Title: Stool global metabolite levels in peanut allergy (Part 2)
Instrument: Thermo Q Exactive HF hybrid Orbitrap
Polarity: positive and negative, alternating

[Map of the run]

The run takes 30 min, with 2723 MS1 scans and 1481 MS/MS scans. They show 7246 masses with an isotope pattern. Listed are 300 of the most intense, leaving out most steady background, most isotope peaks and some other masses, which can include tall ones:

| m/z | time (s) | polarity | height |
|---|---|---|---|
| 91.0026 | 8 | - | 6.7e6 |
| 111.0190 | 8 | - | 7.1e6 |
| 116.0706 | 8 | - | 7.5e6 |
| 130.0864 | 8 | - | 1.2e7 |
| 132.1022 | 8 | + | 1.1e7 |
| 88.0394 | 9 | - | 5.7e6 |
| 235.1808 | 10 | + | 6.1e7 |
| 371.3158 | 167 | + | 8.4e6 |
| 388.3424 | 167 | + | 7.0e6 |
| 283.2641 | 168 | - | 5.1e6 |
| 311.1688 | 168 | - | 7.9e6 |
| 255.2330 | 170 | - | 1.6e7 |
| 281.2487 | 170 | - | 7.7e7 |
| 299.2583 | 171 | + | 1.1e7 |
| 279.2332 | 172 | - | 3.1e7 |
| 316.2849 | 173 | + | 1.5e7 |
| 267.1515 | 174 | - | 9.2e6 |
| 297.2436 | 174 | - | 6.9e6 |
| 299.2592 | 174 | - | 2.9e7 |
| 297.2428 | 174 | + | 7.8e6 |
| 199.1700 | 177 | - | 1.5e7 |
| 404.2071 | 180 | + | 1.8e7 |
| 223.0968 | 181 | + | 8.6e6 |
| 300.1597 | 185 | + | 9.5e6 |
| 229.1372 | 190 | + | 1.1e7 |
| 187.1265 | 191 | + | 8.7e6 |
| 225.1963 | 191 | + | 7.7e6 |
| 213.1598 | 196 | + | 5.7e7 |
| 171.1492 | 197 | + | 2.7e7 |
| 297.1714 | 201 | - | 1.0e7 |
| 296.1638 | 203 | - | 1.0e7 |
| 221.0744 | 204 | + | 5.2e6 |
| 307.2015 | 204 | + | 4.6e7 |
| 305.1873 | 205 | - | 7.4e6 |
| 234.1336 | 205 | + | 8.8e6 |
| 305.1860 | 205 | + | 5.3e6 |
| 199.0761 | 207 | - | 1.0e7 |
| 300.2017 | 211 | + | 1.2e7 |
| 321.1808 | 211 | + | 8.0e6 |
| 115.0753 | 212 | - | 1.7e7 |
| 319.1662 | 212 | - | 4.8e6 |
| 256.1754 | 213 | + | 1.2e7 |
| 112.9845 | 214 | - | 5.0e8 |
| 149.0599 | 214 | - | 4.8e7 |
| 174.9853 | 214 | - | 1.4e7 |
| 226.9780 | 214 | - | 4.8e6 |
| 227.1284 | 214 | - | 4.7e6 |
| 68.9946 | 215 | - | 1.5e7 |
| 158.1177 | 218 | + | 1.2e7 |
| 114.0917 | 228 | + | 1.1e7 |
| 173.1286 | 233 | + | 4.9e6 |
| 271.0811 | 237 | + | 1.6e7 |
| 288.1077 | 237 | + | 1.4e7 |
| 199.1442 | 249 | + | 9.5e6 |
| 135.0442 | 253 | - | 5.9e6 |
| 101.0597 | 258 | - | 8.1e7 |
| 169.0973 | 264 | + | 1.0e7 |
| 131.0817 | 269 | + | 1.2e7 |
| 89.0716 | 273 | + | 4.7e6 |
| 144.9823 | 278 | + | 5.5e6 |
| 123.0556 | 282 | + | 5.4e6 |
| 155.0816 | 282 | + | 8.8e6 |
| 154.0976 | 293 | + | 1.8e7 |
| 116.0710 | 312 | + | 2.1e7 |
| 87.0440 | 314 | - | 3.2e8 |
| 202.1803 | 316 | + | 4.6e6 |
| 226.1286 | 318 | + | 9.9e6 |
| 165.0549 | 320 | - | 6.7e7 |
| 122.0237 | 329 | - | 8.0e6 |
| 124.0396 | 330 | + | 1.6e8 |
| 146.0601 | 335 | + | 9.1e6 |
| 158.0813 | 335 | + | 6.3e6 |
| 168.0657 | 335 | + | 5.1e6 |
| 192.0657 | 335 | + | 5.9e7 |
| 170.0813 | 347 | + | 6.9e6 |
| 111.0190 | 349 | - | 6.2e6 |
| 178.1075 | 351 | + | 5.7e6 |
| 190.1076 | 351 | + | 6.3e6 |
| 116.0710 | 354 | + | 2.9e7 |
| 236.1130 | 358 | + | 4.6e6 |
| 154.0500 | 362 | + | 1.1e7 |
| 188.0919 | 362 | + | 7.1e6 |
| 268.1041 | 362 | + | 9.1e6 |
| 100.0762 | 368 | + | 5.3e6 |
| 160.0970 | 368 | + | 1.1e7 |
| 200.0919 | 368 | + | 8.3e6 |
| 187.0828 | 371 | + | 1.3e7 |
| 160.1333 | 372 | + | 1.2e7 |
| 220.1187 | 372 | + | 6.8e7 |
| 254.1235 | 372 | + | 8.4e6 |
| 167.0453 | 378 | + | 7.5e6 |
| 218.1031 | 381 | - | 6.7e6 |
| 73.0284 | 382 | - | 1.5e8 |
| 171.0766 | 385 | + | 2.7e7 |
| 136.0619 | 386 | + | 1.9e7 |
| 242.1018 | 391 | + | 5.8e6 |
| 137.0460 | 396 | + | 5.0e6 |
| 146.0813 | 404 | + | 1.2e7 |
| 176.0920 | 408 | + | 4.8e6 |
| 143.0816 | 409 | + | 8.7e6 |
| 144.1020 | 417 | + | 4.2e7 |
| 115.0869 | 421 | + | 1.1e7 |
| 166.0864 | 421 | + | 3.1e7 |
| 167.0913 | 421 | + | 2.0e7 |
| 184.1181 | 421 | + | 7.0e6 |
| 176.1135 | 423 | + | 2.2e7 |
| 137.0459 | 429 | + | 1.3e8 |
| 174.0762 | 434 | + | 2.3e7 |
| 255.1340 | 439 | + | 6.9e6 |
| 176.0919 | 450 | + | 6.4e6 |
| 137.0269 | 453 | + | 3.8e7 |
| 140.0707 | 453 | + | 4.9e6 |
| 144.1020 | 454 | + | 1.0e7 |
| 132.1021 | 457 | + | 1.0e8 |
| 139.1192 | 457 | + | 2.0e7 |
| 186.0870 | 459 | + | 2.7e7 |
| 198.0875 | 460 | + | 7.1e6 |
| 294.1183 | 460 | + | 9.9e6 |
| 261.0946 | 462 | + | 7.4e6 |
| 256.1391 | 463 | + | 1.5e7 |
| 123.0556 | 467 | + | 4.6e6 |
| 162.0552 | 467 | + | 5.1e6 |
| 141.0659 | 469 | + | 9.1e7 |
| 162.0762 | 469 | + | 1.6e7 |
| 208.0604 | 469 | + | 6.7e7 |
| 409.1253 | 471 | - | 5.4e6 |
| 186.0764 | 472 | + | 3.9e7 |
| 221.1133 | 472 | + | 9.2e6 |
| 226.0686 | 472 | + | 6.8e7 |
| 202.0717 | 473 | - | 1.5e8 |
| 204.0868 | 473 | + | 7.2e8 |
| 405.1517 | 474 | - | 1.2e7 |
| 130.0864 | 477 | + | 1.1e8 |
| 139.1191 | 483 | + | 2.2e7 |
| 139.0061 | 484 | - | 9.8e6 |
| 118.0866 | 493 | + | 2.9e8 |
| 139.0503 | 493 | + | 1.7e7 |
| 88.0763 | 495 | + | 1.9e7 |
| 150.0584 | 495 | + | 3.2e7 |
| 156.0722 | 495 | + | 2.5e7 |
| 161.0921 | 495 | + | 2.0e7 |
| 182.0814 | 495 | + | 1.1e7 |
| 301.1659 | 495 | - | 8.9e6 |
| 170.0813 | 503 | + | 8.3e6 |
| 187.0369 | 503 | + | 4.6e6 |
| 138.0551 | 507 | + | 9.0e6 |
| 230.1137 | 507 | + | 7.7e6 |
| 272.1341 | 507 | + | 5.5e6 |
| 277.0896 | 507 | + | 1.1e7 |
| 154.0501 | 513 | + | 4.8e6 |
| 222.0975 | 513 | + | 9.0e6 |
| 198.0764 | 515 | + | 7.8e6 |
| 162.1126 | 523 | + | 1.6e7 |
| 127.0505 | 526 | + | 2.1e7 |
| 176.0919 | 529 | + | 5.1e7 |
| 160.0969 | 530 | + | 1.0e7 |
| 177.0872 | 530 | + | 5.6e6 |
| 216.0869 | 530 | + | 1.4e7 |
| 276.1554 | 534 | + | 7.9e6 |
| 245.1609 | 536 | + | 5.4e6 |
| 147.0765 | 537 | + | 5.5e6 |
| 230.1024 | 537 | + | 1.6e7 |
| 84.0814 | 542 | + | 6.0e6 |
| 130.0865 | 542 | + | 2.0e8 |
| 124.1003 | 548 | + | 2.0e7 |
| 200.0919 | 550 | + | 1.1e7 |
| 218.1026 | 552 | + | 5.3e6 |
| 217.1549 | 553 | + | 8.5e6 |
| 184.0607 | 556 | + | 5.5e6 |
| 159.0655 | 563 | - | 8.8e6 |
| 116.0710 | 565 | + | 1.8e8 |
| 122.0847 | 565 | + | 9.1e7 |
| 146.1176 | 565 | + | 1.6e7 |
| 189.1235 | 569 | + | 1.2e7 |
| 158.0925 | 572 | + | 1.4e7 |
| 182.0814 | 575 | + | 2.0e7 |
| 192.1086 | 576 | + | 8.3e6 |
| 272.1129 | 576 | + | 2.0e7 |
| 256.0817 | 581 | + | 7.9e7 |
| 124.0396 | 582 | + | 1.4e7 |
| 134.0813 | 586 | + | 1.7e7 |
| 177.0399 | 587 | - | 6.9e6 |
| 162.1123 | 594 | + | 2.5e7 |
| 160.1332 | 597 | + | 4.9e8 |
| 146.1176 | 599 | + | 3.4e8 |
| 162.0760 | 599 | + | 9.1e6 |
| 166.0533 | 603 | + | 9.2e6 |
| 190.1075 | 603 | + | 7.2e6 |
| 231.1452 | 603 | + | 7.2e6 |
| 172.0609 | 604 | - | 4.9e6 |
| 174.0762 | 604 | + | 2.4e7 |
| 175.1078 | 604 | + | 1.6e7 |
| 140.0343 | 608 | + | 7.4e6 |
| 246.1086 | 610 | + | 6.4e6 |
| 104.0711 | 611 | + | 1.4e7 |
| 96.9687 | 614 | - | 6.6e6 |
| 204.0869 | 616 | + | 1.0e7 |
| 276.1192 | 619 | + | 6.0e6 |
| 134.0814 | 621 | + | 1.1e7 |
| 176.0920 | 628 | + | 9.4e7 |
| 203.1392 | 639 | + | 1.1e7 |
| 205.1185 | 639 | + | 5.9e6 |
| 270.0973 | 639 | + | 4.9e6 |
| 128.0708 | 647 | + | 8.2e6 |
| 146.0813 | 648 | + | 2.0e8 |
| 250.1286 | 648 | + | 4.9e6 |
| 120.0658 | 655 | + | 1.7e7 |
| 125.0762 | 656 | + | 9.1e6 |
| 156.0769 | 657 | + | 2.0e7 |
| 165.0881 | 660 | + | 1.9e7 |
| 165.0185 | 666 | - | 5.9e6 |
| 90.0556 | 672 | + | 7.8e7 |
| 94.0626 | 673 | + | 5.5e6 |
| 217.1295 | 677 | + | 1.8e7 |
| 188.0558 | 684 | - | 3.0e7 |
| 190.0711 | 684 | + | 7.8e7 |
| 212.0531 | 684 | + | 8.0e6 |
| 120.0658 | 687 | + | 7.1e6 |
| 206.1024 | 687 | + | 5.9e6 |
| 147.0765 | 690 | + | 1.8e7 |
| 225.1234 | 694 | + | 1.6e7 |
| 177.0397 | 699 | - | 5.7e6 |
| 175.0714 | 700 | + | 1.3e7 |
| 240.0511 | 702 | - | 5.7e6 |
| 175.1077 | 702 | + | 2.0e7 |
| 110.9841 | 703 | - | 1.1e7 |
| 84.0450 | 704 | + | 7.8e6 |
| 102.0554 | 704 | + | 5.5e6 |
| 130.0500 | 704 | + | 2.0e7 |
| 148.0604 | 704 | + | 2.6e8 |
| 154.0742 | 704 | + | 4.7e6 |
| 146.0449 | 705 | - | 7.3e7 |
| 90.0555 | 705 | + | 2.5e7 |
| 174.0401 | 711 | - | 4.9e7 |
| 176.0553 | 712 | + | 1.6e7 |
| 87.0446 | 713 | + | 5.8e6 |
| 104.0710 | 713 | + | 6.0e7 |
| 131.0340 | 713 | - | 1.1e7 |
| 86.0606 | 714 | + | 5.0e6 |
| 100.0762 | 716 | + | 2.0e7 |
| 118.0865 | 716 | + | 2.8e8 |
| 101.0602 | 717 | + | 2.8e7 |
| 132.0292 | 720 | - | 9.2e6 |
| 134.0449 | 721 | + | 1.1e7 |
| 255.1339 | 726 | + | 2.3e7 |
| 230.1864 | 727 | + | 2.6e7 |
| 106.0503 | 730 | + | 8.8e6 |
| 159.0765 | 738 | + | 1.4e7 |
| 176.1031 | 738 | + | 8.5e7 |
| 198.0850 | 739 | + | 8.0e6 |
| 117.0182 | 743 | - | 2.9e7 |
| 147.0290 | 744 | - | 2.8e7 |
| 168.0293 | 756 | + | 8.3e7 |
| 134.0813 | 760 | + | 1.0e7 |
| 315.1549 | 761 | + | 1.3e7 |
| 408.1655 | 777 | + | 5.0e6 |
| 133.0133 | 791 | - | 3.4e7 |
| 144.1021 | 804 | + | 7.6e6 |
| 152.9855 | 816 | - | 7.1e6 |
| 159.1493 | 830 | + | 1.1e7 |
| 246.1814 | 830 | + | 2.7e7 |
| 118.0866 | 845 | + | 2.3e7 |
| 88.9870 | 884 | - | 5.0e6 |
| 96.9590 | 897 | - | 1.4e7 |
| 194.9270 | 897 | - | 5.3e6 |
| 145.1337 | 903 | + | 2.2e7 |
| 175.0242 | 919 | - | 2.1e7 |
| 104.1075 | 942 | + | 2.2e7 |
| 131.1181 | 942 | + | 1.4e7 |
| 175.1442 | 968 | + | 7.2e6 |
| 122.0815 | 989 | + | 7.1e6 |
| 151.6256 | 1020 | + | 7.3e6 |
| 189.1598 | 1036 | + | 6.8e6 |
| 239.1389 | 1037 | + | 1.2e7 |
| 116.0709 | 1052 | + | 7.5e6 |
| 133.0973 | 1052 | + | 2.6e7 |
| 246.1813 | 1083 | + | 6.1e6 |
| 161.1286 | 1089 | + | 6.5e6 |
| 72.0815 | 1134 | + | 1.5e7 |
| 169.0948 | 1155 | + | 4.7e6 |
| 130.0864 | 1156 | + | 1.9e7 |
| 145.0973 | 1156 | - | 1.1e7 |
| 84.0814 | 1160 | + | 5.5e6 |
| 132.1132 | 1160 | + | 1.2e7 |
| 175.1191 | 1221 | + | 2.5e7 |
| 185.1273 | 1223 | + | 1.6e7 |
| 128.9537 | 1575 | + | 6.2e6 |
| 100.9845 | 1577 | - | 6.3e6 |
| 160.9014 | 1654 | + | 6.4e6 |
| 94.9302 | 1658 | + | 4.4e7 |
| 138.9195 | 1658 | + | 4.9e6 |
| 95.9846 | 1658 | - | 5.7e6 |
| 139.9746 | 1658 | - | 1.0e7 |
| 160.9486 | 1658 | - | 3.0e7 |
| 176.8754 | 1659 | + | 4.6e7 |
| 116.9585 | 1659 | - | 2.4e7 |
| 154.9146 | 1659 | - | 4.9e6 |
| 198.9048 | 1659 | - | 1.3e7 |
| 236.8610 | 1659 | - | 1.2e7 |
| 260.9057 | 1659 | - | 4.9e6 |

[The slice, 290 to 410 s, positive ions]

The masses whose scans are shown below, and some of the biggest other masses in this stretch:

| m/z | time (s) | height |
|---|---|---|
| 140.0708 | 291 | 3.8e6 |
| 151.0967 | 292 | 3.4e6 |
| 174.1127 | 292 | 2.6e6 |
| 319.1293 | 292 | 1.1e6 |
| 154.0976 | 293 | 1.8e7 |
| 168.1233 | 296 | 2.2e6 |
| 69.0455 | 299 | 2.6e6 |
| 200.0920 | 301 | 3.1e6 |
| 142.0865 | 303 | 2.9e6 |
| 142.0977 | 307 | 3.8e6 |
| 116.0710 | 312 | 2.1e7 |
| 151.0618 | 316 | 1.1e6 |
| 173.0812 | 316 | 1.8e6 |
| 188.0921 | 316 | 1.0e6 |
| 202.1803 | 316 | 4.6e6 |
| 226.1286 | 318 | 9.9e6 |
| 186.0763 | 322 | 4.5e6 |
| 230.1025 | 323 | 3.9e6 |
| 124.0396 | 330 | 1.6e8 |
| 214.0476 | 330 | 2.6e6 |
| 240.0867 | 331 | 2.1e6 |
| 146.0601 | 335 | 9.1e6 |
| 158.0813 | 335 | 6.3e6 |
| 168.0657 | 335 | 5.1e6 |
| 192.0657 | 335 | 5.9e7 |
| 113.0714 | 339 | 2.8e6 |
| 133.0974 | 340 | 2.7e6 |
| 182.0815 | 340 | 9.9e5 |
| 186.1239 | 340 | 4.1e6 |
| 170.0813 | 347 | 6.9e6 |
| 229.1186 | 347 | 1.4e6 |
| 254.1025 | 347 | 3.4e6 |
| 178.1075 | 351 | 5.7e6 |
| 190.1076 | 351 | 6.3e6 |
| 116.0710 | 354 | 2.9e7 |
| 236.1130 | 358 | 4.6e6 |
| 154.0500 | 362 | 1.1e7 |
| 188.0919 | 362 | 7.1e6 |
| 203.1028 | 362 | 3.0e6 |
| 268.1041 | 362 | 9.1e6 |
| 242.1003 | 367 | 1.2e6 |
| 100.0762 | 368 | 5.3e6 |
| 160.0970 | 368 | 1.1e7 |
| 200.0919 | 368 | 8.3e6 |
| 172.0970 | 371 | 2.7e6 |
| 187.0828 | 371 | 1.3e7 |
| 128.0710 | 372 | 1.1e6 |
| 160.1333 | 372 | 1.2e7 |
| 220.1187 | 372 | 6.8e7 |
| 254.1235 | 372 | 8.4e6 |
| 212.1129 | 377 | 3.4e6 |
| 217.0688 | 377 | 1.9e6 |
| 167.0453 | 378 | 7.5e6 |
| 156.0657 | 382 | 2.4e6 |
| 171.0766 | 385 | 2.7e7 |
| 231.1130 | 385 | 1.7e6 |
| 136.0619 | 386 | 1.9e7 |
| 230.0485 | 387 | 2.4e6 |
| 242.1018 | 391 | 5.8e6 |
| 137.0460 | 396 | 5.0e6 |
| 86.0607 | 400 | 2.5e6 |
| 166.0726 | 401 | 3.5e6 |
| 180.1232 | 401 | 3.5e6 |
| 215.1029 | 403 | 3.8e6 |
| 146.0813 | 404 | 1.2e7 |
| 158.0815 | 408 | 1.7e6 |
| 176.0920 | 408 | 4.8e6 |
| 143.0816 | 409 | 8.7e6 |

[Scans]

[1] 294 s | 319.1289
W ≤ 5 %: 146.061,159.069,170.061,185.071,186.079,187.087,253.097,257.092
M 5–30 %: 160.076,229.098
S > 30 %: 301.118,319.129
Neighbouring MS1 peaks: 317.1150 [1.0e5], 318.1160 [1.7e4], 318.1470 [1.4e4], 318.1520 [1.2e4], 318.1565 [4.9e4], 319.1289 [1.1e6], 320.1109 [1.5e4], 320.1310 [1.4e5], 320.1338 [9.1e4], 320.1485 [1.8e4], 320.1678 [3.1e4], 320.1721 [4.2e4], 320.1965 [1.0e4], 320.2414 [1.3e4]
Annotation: Likely formula C16H18N2O5 ([M+H]+, ion C16H19N2O5+).
Assigned peaks: 146.061 C9H8NO+ | 160.076 C10H10NO+ | 185.071 C11H9N2O+ | 229.098 C13H13N2O2+ (C3H6O3 lost) | 257.092 C14H13N2O3+ (C2H6O2 lost) | 301.118 C16H17N2O4+ (H2O lost) | 319.129 C16H19N2O5+ (precursor)

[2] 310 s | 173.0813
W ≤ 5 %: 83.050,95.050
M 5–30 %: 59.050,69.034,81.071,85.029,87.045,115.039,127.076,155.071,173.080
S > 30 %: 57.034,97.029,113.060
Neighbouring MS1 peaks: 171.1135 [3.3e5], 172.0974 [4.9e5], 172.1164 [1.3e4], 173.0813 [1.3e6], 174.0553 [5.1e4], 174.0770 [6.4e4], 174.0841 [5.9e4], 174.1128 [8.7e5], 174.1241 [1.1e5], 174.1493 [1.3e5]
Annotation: Best ion formula, uncertain: C8H13O4+.
Assigned peaks: 57.034 C3H5O+ | 59.050 C3H7O+ | 69.034 C4H5O+ | 81.071 C6H9+ (C2H4O4 lost) | 85.029 C4H5O2+ (C4H8O2 lost) | 87.045 C4H7O2+ (C4H6O2 lost) | 97.029 C5H5O2+ (C3H8O2 lost) | 113.060 C6H9O2+ (C2H4O2 lost) | 115.039 C5H7O3+ (C3H6O lost) | 127.076 C7H11O2+ (CH2O2 lost) | 155.071 C8H11O3+ (H2O lost) | 173.080 C8H13O4+ (precursor)

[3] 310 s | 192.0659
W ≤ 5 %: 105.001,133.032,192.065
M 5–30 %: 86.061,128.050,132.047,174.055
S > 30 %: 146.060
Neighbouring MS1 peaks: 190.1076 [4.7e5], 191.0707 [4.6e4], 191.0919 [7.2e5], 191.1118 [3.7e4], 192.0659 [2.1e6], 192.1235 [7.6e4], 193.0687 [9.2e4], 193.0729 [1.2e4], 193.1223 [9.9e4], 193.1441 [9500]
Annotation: Likely (2-oxo-2,3-dihydro-1H-indol-3-yl)acetic acid, O=C(O)CC1C(O)=Nc2ccccc21 (C10H9NO3, [M+H]+). Likely class: Indoles and derivatives.
Ranked candidates for C10H9NO3 [M+H]+: 77% (2-oxo-2,3-dihydro-1H-indol-3-yl)acetic acid, O=C(O)CC1C(O)=Nc2ccccc21 | 3% 4-hydroxy-1,2-dihydroquinoline-2-carboxylic acid, O=C(O)C1C=C(O)c2ccccc2N1 | 20% not listed
Assigned peaks: 128.050 C9H6N+ (CH2O2 + H2O lost) | 146.060 C9H8NO+ (CH2O2 lost) | 174.055 C10H8NO2+ (H2O lost) | 192.065 C10H10NO3+ (precursor)

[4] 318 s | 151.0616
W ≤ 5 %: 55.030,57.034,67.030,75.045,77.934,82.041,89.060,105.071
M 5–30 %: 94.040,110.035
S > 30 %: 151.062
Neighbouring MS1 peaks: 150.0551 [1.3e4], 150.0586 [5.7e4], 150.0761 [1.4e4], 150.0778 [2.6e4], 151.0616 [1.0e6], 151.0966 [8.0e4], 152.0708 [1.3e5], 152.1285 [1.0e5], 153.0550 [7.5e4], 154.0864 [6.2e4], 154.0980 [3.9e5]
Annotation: Ion formula C6H7N4O+; adduct and structure open. Likely class: Imidazopyrimidines.
Assigned peaks: 57.034 C3H5O+ (C3H2N4 lost) | 82.041 C3H4N3+ (C3H3NO lost) | 94.040 C4H4N3+ (C2H3NO lost) | 110.035 C4H4N3O+ (C2H3N lost) | 151.062 C6H7N4O+ (precursor)

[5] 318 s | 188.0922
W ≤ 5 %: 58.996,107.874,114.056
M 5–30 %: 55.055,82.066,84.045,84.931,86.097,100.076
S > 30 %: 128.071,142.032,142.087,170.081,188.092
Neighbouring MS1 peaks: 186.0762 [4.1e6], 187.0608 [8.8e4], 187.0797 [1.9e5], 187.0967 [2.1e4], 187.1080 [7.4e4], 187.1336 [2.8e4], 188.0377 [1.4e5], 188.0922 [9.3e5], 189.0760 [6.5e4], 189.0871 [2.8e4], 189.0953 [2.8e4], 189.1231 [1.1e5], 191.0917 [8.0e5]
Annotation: Likely formula C8H13NO4 ([M+H]+, ion C8H14NO4+).
Assigned peaks: 55.055 C4H7+ | 82.066 C5H8N+ | 84.045 C4H6NO+ | 86.097 C5H12N+ | 100.076 C5H10NO+ (C3H4O3 lost) | 114.056 C5H8NO2+ (C3H6O2 lost) | 128.071 C6H10NO2+ (C2H4O2 lost) | 142.087 C7H12NO2+ (CH2O2 lost) | 170.081 C8H12NO3+ (H2O lost) | 188.092 C8H14NO4+ (precursor)

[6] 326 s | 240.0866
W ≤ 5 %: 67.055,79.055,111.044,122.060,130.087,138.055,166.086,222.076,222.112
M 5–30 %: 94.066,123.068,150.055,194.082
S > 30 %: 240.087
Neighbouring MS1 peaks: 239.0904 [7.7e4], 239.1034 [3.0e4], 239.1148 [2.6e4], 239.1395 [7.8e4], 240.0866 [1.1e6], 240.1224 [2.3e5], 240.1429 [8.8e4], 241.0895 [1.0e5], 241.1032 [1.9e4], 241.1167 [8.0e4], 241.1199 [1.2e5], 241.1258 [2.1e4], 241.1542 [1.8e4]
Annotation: Likely formula C11H13NO5 ([M+H]+, ion C11H14NO5+).
Assigned peaks: 67.055 C5H7+ | 79.055 C6H7+ | 94.066 C6H8N+ | 111.044 C6H7O2+ | 122.060 C7H8NO+ | 123.068 C7H9NO+• | 138.055 C7H8NO2+ | 150.055 C8H8NO2+ (C3H6O3 lost) | 166.086 C9H12NO2+ (C2H2O3 lost) | 194.082 C10H12NO3+ (CH2O2 lost) | 222.076 C11H12NO4+ (H2O lost) | 240.087 C11H14NO5+ (precursor)

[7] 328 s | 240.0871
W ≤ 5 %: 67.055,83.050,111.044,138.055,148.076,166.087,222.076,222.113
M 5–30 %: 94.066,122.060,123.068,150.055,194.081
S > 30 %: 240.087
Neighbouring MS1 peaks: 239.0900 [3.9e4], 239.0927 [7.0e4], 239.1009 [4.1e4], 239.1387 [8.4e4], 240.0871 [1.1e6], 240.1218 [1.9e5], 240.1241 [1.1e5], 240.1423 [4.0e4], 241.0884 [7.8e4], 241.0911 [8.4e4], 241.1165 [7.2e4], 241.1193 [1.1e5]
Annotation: Likely formula C11H13NO5 ([M+H]+, ion C11H14NO5+).
Assigned peaks: 67.055 C5H7+ | 83.050 C5H7O+ | 94.066 C6H8N+ | 111.044 C6H7O2+ | 122.060 C7H8NO+ | 123.068 C7H9NO+• | 138.055 C7H8NO2+ | 148.076 C9H10NO+ (C2H4O4 lost) | 150.055 C8H8NO2+ (C3H6O3 lost) | 166.087 C9H12NO2+ (C2H2O3 lost) | 194.081 C10H12NO3+ (CH2O2 lost) | 222.076 C11H12NO4+ (H2O lost) | 240.087 C11H14NO5+ (precursor)

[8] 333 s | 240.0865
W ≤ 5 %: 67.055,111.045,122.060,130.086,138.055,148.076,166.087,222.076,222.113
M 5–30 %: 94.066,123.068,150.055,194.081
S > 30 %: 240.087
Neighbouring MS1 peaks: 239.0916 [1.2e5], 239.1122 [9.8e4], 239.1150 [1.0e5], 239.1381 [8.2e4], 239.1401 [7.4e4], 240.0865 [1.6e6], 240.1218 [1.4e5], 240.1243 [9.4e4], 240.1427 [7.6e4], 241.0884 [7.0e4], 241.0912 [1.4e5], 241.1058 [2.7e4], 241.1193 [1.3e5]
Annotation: Likely formula C11H13NO5 ([M+H]+, ion C11H14NO5+).
Assigned peaks: 67.055 C5H7+ | 94.066 C6H8N+ | 111.045 C6H7O2+ | 122.060 C7H8NO+ | 123.068 C7H9NO+• | 138.055 C7H8NO2+ | 148.076 C9H10NO+ (C2H4O4 lost) | 150.055 C8H8NO2+ (C3H6O3 lost) | 166.087 C9H12NO2+ (C2H2O3 lost) | 194.081 C10H12NO3+ (CH2O2 lost) | 222.076 C11H12NO4+ (H2O lost) | 240.087 C11H14NO5+ (precursor)

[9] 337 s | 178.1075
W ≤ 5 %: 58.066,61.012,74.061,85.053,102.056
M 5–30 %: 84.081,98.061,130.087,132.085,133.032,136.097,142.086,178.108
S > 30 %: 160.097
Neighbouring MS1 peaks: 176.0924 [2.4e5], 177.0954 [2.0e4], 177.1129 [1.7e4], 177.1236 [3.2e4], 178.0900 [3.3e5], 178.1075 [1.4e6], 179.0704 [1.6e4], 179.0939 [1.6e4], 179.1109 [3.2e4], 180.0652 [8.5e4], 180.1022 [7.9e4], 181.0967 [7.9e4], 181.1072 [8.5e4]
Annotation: Likely formula C7H15NO4 ([M+H]+, ion C7H16NO4+).
Assigned peaks: 84.081 C5H10N+ (C2H6O4 lost) | 98.061 C5H8NO+ | 102.056 C4H8NO2+ (C3H8O2 lost) | 130.087 C6H12NO2+ (CH4O2 lost) | 136.097 C5H14NO3+ (C2H2O lost) | 142.086 C7H12NO2+ (2 H2O lost) | 160.097 C7H14NO3+ (H2O lost) | 178.108 C7H16NO4+ (precursor)

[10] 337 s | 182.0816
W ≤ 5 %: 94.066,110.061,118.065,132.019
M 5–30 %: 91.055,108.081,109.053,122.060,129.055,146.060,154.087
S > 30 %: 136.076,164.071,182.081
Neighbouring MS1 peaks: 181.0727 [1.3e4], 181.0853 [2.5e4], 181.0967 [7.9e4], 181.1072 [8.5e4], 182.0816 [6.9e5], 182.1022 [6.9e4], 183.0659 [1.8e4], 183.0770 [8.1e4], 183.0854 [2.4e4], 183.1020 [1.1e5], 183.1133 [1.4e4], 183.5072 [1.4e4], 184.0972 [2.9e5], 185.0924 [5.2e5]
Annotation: Likely formula C9H11NO3 ([M+H]+, ion C9H12NO3+).
Assigned peaks: 91.055 C7H7+ (C2H5NO3 lost) | 94.066 C6H8N+ (C3H4O3 lost) | 108.081 C7H10N+ (C2H2O3 lost) | 109.053 C6H7NO+• | 110.061 C6H8NO+ (C3H4O2 lost) | 118.065 C8H8N+ (CH2O2 + H2O lost) | 122.060 C7H8NO+ (C2H4O2 lost) | 129.055 C6H9O3+ (C3H3N lost) | 136.076 C8H10NO+ (CH2O2 lost) | 146.060 C9H8NO+ (2 H2O lost) | 154.087 C8H12NO2+ (CO lost) | 164.071 C9H10NO2+ (H2O lost) | 182.081 C9H12NO3+ (precursor)

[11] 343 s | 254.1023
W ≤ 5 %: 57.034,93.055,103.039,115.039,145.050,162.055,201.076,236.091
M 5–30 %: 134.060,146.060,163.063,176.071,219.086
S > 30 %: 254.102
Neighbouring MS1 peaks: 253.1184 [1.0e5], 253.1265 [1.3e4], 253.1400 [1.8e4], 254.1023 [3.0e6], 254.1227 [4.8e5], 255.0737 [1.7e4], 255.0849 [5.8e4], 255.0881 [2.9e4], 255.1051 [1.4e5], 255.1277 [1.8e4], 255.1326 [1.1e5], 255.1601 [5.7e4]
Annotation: Best ion formula, uncertain: C12H16NO5+.
Assigned peaks: 57.034 C3H5O+ | 93.055 C3H9O3+ | 103.039 C4H7O3+ | 115.039 C5H7O3+ | 134.060 C8H8NO+ | 145.050 C6H9O4+ | 146.060 C9H8NO+ | 162.055 C9H8NO2+ (C3H8O3 lost) | 163.063 C9H9NO2+• | 176.071 C10H10NO2+ (C2H6O3 lost) | 201.076 C9H13O5+ (C3H3N lost) | 254.102 C12H16NO5+ (precursor)

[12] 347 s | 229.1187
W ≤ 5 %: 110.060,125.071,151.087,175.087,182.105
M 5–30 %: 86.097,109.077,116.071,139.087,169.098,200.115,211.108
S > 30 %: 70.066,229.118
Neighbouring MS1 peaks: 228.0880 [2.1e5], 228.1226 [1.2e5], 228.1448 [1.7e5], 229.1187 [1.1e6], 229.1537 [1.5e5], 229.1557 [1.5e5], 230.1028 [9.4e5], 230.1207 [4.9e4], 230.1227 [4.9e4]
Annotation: Likely formula C10H16N2O4 ([M+H]+, ion C10H17N2O4+).
Assigned peaks: 70.066 C4H8N+ | 86.097 C5H12N+ | 109.077 C6H9N2+ | 110.060 C6H8NO+ | 116.071 C5H10NO2+ | 125.071 C6H9N2O+ | 139.087 C7H11N2O+ (C3H6O3 lost) | 151.087 C8H11N2O+ (C2H6O3 lost) | 169.098 C8H13N2O2+ (C2H4O2 lost) | 175.087 C10H11N2O+ (3 H2O lost) | 182.105 C9H14N2O2+• | 211.108 C10H15N2O3+ (H2O lost) | 229.118 C10H17N2O4+ (precursor)

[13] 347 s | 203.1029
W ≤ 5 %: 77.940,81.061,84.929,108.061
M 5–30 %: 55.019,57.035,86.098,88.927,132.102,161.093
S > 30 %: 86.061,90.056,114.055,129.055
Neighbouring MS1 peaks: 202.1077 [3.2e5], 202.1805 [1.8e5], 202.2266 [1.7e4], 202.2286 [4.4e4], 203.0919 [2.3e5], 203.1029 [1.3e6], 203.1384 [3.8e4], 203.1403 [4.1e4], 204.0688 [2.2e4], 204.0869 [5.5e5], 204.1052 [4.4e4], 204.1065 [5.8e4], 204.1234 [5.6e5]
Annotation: Likely formula C8H14N2O4 ([M+H]+, ion C8H15N2O4+). Likely class: Carboxylic acids and derivatives.
Ranked candidates for C8H14N2O4 [M+H]+: 51% 2-[[(2S)-2-acetamidopropanoyl]amino]propanoic acid, CC(=O)NC(C)C(=O)NC(C)C(=O)O | 49% not listed
Assigned peaks: 57.035 C3H5O+ | 86.061 C4H8NO+ | 86.098 C5H12N+ | 90.056 C3H8NO2+ | 114.055 C5H8NO2+ (C3H7NO2 lost) | 129.055 C6H9O3+ (C2H6N2O lost) | 132.102 C6H14NO2+ (C2HNO2 lost) | 161.093 C6H13N2O3+ (C2H2O lost)

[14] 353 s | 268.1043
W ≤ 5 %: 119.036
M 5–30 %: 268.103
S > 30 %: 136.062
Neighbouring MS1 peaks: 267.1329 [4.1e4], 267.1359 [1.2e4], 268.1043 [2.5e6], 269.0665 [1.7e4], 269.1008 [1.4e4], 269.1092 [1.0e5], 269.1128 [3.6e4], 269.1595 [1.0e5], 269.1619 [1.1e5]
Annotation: Ion formula C10H14N5O4+; adduct and structure open.
Ranked candidates for C10H13N5O4 [M+H]+: 12% 2-(hydroxymethyl)-5-(2-imino-1H-purin-9-yl)oxolane-3,4-diol, N=c1nc2c(c[nH]1)ncn2C1OC(CO)C(O)C1O | 5% Adenosine, Nc1ncnc2c1ncn2C1OC(CO)C(O)C1O | 4% Nc1nncc2c1ncn2C1OC(CO)C(O)C1O | 79% not listed
Assigned peaks: 136.062 C5H6N5+ | 268.103 C10H14N5O4+ (precursor)

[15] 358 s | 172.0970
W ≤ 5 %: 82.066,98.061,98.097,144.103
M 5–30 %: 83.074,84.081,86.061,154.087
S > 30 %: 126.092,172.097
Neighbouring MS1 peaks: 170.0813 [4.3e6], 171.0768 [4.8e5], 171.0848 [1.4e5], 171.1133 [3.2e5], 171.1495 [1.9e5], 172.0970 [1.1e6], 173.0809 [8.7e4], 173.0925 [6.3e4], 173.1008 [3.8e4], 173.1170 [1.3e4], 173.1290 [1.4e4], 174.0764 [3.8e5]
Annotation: Likely formula C8H13NO3 ([M+H]+, ion C8H14NO3+).
Assigned peaks: 84.081 C5H10N+ (C3H4O3 lost) | 86.061 C4H8NO+ (C4H6O2 lost) | 98.097 C6H12N+ (C2H2O3 lost) | 126.092 C7H12NO+ (CH2O2 lost) | 154.087 C8H12NO2+ (H2O lost) | 172.097 C8H14NO3+ (precursor)

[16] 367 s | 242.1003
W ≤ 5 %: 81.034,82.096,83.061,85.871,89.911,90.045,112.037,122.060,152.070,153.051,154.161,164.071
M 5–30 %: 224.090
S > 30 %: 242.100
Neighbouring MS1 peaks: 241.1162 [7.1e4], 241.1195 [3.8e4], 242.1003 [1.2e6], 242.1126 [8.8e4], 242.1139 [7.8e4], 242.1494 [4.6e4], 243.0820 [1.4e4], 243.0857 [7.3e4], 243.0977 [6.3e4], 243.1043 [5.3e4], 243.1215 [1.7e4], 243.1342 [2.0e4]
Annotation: Tentatively pantothenic acid, CC(C)(CO)C(O)C(=O)NCCC(=O)O (C9H17NO5, [M+Na]+).
Ranked candidates for C9H17NO5 [M+Na]+: 56% pantothenic acid, CC(C)(CO)C(O)C(=O)NCCC(=O)O | 44% not listed
Assigned peaks: 81.034 C5H5O+ | 112.037 C3H7NNaO2+ | 122.060 C7H8NO+ | 152.070 C8H10NO2+ | 164.071 C9H10NO2+ | 224.090 C9H15NNaO4+ (H2O lost) | 242.100 C9H17NNaO5+ (precursor)

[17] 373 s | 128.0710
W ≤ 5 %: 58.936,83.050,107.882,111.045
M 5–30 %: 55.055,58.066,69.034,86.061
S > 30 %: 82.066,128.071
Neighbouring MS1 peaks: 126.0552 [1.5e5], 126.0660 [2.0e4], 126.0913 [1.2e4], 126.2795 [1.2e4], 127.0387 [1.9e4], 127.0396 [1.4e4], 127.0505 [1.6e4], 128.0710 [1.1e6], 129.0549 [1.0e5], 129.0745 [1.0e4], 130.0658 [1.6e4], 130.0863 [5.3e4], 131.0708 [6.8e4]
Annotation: Ion formula C6H10NO2+; adduct and structure open.
Ranked candidates: 8% O=C(O)C1=NCCCC1 as [M+H]+ | 7% Isoguvacine, O=C(O)C1=CCNCC1 as [M+H]+ | 4% O=C(O)C1CCC(O)CN1 as [M+H-H2O]+ | 4% 4-Methylene-proline, C=C1CNC(C(=O)O)C1 as [M+H]+ | 77% not listed
Assigned peaks: 55.055 C4H7+ (C2H3NO2 lost) | 58.066 C3H8N+ (C3H2O2 lost) | 69.034 C4H5O+ (C2H5NO lost) | 82.066 C5H8N+ (CH2O2 lost) | 86.061 C4H8NO+ (C2H2O lost) | 128.071 C6H10NO2+ (precursor)

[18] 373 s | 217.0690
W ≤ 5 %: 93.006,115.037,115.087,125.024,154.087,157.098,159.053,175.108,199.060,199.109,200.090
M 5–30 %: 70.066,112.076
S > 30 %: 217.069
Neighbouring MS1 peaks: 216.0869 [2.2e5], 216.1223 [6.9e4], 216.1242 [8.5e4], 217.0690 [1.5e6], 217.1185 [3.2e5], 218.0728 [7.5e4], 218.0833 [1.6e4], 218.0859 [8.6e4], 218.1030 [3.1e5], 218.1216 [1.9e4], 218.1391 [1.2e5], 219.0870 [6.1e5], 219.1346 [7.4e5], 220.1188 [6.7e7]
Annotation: By mass alone: 125.024 C6H5O3+, 112.076 C6H10NO+. No formula scored well. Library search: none.

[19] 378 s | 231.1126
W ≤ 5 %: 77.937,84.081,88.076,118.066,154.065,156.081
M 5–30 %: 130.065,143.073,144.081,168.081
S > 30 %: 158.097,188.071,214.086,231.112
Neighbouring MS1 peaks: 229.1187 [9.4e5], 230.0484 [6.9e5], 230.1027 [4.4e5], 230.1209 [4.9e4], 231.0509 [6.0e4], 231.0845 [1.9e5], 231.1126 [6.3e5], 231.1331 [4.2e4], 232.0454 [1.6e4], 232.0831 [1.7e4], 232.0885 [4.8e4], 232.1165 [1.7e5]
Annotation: Neutral formula C13H14N2O2 ([M+H]+); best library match Tetrahydroharman-3-carboxylic acid, SMILES CC1NC(C(=O)O)Cc2c1[nH]c1ccccc21. (Alkaloids and derivatives / Harmala alkaloids).
Assigned peaks: 118.066 C8H8N+ | 130.065 C9H8N+ indolylmethyl (quinolinium) | 143.073 C10H9N+• | 144.081 C10H10N+ (C3H5NO2 lost) | 154.065 C11H8N+ (C2H7NO2 lost) | 156.081 C11H10N+ (C2H5NO2 lost) | 158.097 C11H12N+ (C2H3NO2 lost) | 168.081 C12H10N+ (CH5NO2 lost) | 188.071 C11H10NO2+ (C2H5N lost) | 214.086 C13H12NO2+ (NH3 lost) | 231.112 C13H15N2O2+ (precursor)

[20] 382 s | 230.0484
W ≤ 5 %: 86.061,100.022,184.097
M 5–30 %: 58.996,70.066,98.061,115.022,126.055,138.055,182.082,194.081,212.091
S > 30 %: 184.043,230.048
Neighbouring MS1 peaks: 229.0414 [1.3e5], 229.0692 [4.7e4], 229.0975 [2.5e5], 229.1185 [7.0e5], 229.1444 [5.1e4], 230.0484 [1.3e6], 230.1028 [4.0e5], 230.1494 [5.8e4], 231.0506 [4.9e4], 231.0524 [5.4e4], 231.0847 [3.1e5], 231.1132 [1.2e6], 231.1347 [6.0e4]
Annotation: Best ion formula, uncertain: C9H12NO4S+.
Assigned peaks: 58.996 C2H3S+ | 70.066 C4H8N+ | 86.061 C4H8NO+ | 98.061 C5H8NO+ | 100.022 C4H6NS+ | 115.022 C5H7OS+ | 126.055 C6H8NO2+ | 138.055 C7H8NO2+ (C2H4O2S lost) | 182.082 C9H12NO3+ (OS lost) | 184.043 C8H10NO2S+ (CH2O2 lost) | 230.048 C9H12NO4S+ (precursor)

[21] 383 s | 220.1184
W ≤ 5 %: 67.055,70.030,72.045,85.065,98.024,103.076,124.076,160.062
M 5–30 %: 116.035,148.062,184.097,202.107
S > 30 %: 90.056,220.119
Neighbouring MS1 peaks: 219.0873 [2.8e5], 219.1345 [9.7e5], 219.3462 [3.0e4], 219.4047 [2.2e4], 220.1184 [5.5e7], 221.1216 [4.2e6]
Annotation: Level 2: pantothenic acid | C9H17NO5 | [M+H]+ | CC(C)(CO)C(O)C(=O)NCCC(=O)O. Belongs to Organooxygen compounds.
Assigned peaks: 67.055 C5H7+ | 70.030 C3H4NO+ | 72.045 C3H6NO+ | 85.065 C5H9O+ | 90.056 C3H8NO2+ | 98.024 C4H4NO2+ | 103.076 C5H11O2+ | 116.035 C4H6NO3+ | 124.076 C7H10NO+ | 184.097 C9H14NO3+ (2 H2O lost) | 202.107 C9H16NO4+ (H2O lost) | 220.119 C9H18NO5+ (precursor)

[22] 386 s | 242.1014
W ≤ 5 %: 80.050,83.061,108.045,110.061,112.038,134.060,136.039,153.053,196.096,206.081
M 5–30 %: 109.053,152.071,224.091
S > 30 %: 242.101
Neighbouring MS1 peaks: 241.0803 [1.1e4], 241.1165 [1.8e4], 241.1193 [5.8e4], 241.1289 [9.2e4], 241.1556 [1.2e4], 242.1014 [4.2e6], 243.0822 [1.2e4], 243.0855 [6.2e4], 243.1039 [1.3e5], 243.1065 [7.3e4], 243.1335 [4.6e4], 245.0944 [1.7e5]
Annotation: Neutral losses: H2O to 224.091, CH2O2 to 196.096. By mass alone: 152.071 C8H10NO2+, 110.061 C6H8NO+, 108.045 C6H6NO+, 83.061 C4H7N2+, 80.050 C5H6N+. No formula scored well. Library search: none.

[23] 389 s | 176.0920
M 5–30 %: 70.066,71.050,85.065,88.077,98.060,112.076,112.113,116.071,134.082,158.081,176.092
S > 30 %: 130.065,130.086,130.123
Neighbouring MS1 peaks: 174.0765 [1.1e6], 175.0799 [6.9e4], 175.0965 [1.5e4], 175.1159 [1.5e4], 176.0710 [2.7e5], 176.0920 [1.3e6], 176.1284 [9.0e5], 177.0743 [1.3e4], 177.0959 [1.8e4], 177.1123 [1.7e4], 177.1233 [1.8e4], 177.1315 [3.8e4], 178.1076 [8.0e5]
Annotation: Likely formula C7H13NO4 ([M+H]+, ion C7H14NO4+).

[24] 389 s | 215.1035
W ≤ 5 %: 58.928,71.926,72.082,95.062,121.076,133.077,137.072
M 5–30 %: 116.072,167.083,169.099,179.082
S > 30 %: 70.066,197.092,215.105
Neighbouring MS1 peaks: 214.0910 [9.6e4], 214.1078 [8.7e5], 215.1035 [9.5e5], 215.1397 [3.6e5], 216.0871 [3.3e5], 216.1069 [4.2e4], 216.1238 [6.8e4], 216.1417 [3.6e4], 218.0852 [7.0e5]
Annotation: Neutral losses: H2O to 197.092, 2 H2O to 179.082. No formula scored well. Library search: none.

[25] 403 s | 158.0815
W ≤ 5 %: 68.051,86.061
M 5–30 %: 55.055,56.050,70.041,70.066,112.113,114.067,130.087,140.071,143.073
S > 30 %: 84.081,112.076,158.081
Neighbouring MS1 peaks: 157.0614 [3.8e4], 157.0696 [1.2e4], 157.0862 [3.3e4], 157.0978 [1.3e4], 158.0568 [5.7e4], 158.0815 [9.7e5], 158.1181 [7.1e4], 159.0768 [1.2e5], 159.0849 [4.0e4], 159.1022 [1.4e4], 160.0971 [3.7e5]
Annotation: This mass peaks at the same time as that of scan 23, and the two masses fit one molecule, C7H13NO4, as [M+H]+ there and [M+H-H2O]+ here. That would make the ion C7H12NO3+.
Assigned peaks: 55.055 C4H7+ | 56.050 C3H6N+ | 68.051 C4H6N+ (C3H6O3 lost) | 70.066 C4H8N+ (C3H4O3 lost) | 84.081 C5H10N+ (C2H2O3 lost) | 86.061 C4H8NO+ (C3H4O2 lost) | 112.076 C6H10NO+ (CH2O2 lost) | 130.087 C6H12NO2+ (CO lost) | 140.071 C7H10NO2+ (H2O lost) | 158.081 C7H12NO3+ (precursor)

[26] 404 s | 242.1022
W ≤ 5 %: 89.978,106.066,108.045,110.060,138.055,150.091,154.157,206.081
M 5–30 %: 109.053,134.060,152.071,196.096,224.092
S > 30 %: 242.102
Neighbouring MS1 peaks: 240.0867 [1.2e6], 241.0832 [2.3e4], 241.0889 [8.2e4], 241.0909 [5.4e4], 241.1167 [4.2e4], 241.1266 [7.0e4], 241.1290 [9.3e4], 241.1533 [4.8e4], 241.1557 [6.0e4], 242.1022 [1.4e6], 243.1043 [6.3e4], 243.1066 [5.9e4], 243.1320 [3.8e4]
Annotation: Neutral losses: H2O to 224.092, 2 H2O to 206.081, CH2O2 to 196.096, C5H8O4 to 110.060. By mass alone: 152.071 C8H10NO2+, 138.055 C7H8NO2+, 110.060 C6H8NO+, 108.045 C6H6NO+, 106.066 C7H8N+. No formula scored well. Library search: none.

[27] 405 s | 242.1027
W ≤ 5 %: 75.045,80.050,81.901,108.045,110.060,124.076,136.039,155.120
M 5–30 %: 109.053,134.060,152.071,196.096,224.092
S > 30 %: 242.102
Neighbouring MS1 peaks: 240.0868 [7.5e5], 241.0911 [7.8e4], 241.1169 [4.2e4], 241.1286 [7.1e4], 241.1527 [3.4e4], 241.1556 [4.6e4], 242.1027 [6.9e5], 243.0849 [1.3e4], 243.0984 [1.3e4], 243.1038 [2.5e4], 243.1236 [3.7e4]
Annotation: Neutral losses: H2O to 224.092, C5H8O4 to 110.060. By mass alone: 152.071 C8H10NO2+, 124.076 C7H10NO+, 110.060 C6H8NO+, 108.045 C6H6NO+. No formula scored well. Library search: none.

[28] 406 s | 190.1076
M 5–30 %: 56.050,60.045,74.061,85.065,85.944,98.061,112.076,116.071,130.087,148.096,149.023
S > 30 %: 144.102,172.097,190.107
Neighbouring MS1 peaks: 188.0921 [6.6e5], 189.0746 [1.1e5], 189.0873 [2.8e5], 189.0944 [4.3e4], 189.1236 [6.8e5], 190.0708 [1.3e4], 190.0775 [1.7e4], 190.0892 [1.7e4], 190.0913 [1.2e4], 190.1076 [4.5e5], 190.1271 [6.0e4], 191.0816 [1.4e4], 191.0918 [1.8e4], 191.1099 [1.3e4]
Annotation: Ion formula C8H16NO4+; adduct and structure open.
Assigned peaks: 56.050 C3H6N+ | 60.045 C2H6NO+ | 74.061 C3H8NO+ | 85.065 C5H9O+ | 98.061 C5H8NO+ (C3H8O3 lost) | 112.076 C6H10NO+ (C2H6O3 lost) | 116.071 C5H10NO2+ (C3H6O2 lost) | 130.087 C6H12NO2+ (C2H4O2 lost) | 144.102 C7H14NO2+ (CH2O2 lost) | 148.096 C6H14NO3+ (C2H2O lost) | 172.097 C8H14NO3+ (H2O lost) | 190.107 C8H16NO4+ (precursor)

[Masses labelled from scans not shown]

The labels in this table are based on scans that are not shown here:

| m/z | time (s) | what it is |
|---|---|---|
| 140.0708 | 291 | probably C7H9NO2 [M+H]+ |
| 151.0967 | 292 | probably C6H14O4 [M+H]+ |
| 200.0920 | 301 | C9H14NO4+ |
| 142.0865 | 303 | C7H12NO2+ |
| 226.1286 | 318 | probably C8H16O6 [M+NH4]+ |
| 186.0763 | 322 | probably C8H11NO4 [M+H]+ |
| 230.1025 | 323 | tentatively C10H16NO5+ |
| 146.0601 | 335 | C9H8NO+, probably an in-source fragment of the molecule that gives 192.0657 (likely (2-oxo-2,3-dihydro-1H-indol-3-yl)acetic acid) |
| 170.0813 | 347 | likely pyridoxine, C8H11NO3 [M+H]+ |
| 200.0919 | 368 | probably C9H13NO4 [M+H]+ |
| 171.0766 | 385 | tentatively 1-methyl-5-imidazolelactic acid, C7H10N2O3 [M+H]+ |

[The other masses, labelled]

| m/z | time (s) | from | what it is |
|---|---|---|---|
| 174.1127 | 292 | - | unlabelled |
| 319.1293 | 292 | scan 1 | probably C16H18N2O5 [M+H]+ |
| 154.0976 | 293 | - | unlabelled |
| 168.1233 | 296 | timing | probably [M+NH4]+ of the molecule that gives 151.0967 (C6H14O4) |
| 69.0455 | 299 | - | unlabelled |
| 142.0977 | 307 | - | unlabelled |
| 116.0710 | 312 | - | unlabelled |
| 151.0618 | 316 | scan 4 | C6H7N4O+ |
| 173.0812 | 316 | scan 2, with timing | probably [M+H-2H2O]+ of the molecule that gives 226.1286 (C8H16O6) |
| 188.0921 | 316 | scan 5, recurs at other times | probably C8H13NO4 [M+H]+ (perhaps background, or a peak's tail) |
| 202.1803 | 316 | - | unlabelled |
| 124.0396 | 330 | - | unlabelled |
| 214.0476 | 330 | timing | probably [M+Na]+ of the molecule that gives 192.0657 (likely (2-oxo-2,3-dihydro-1H-indol-3-yl)acetic acid) |
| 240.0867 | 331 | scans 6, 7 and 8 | probably C11H13NO5 [M+H]+ |
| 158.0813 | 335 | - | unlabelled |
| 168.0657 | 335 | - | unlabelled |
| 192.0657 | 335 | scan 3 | likely (2-oxo-2,3-dihydro-1H-indol-3-yl)acetic acid, C10H9NO3 [M+H]+ |
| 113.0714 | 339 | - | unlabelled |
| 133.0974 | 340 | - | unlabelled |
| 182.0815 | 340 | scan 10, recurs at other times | probably C9H11NO3 [M+H]+ (perhaps background, or a peak's tail) |
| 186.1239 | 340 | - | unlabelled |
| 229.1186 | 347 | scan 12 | probably C10H16N2O4 [M+H]+ |
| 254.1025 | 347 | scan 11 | tentatively C12H16NO5+ |
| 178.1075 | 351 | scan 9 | probably C7H15NO4 [M+H]+ |
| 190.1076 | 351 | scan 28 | C8H16NO4+ |
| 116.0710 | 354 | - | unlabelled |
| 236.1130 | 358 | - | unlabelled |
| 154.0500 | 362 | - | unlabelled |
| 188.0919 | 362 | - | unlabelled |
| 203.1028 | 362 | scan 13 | probably C8H14N2O4 [M+H]+ |
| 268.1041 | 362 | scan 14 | C10H14N5O4+ |
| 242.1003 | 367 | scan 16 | tentatively pantothenic acid, C9H17NO5 [M+Na]+ |
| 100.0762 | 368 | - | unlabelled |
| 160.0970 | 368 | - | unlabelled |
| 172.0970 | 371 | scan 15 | probably C8H13NO3 [M+H]+ |
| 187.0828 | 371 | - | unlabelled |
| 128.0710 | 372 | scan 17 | C6H10NO2+ |
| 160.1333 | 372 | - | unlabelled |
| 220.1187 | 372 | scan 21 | putatively pantothenic acid, C9H17NO5 [M+H]+ |
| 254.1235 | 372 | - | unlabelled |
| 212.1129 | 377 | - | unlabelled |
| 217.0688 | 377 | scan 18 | unlabelled |
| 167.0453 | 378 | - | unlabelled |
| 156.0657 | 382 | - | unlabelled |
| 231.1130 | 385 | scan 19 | putatively Tetrahydroharman-3-carboxylic acid, C13H14N2O2 [M+H]+ |
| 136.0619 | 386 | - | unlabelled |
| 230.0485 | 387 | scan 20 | tentatively C9H12NO4S+ |
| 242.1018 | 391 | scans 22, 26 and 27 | unlabelled |
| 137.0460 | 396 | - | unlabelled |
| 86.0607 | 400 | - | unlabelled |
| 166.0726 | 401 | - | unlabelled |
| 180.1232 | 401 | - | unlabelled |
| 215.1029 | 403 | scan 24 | unlabelled |
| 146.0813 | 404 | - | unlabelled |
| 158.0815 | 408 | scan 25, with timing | probably [M+H-H2O]+ of the molecule that gives 176.0920 (C7H13NO4) |
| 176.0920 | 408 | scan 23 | probably C7H13NO4 [M+H]+ |
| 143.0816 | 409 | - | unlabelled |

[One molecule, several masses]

- At 292 s, 2 masses probably come from one molecule, C6H14O4: 151.0967 [M+H]+ and 168.1233 [M+NH4]+.
- At 318 s, 2 masses probably come from one molecule, C8H16O6: 226.1286 [M+NH4]+ and 173.0812 [M+H-2H2O]+.
- At 335 s, 3 masses probably come from one molecule, likely (2-oxo-2,3-dihydro-1H-indol-3-yl)acetic acid (C10H9NO3): 192.0657 [M+H]+, 214.0476 [M+Na]+ and 146.0601 fragment.
- At 408 s, 2 masses probably come from one molecule, C7H13NO4: 176.0920 [M+H]+ and 158.0815 [M+H-H2O]+.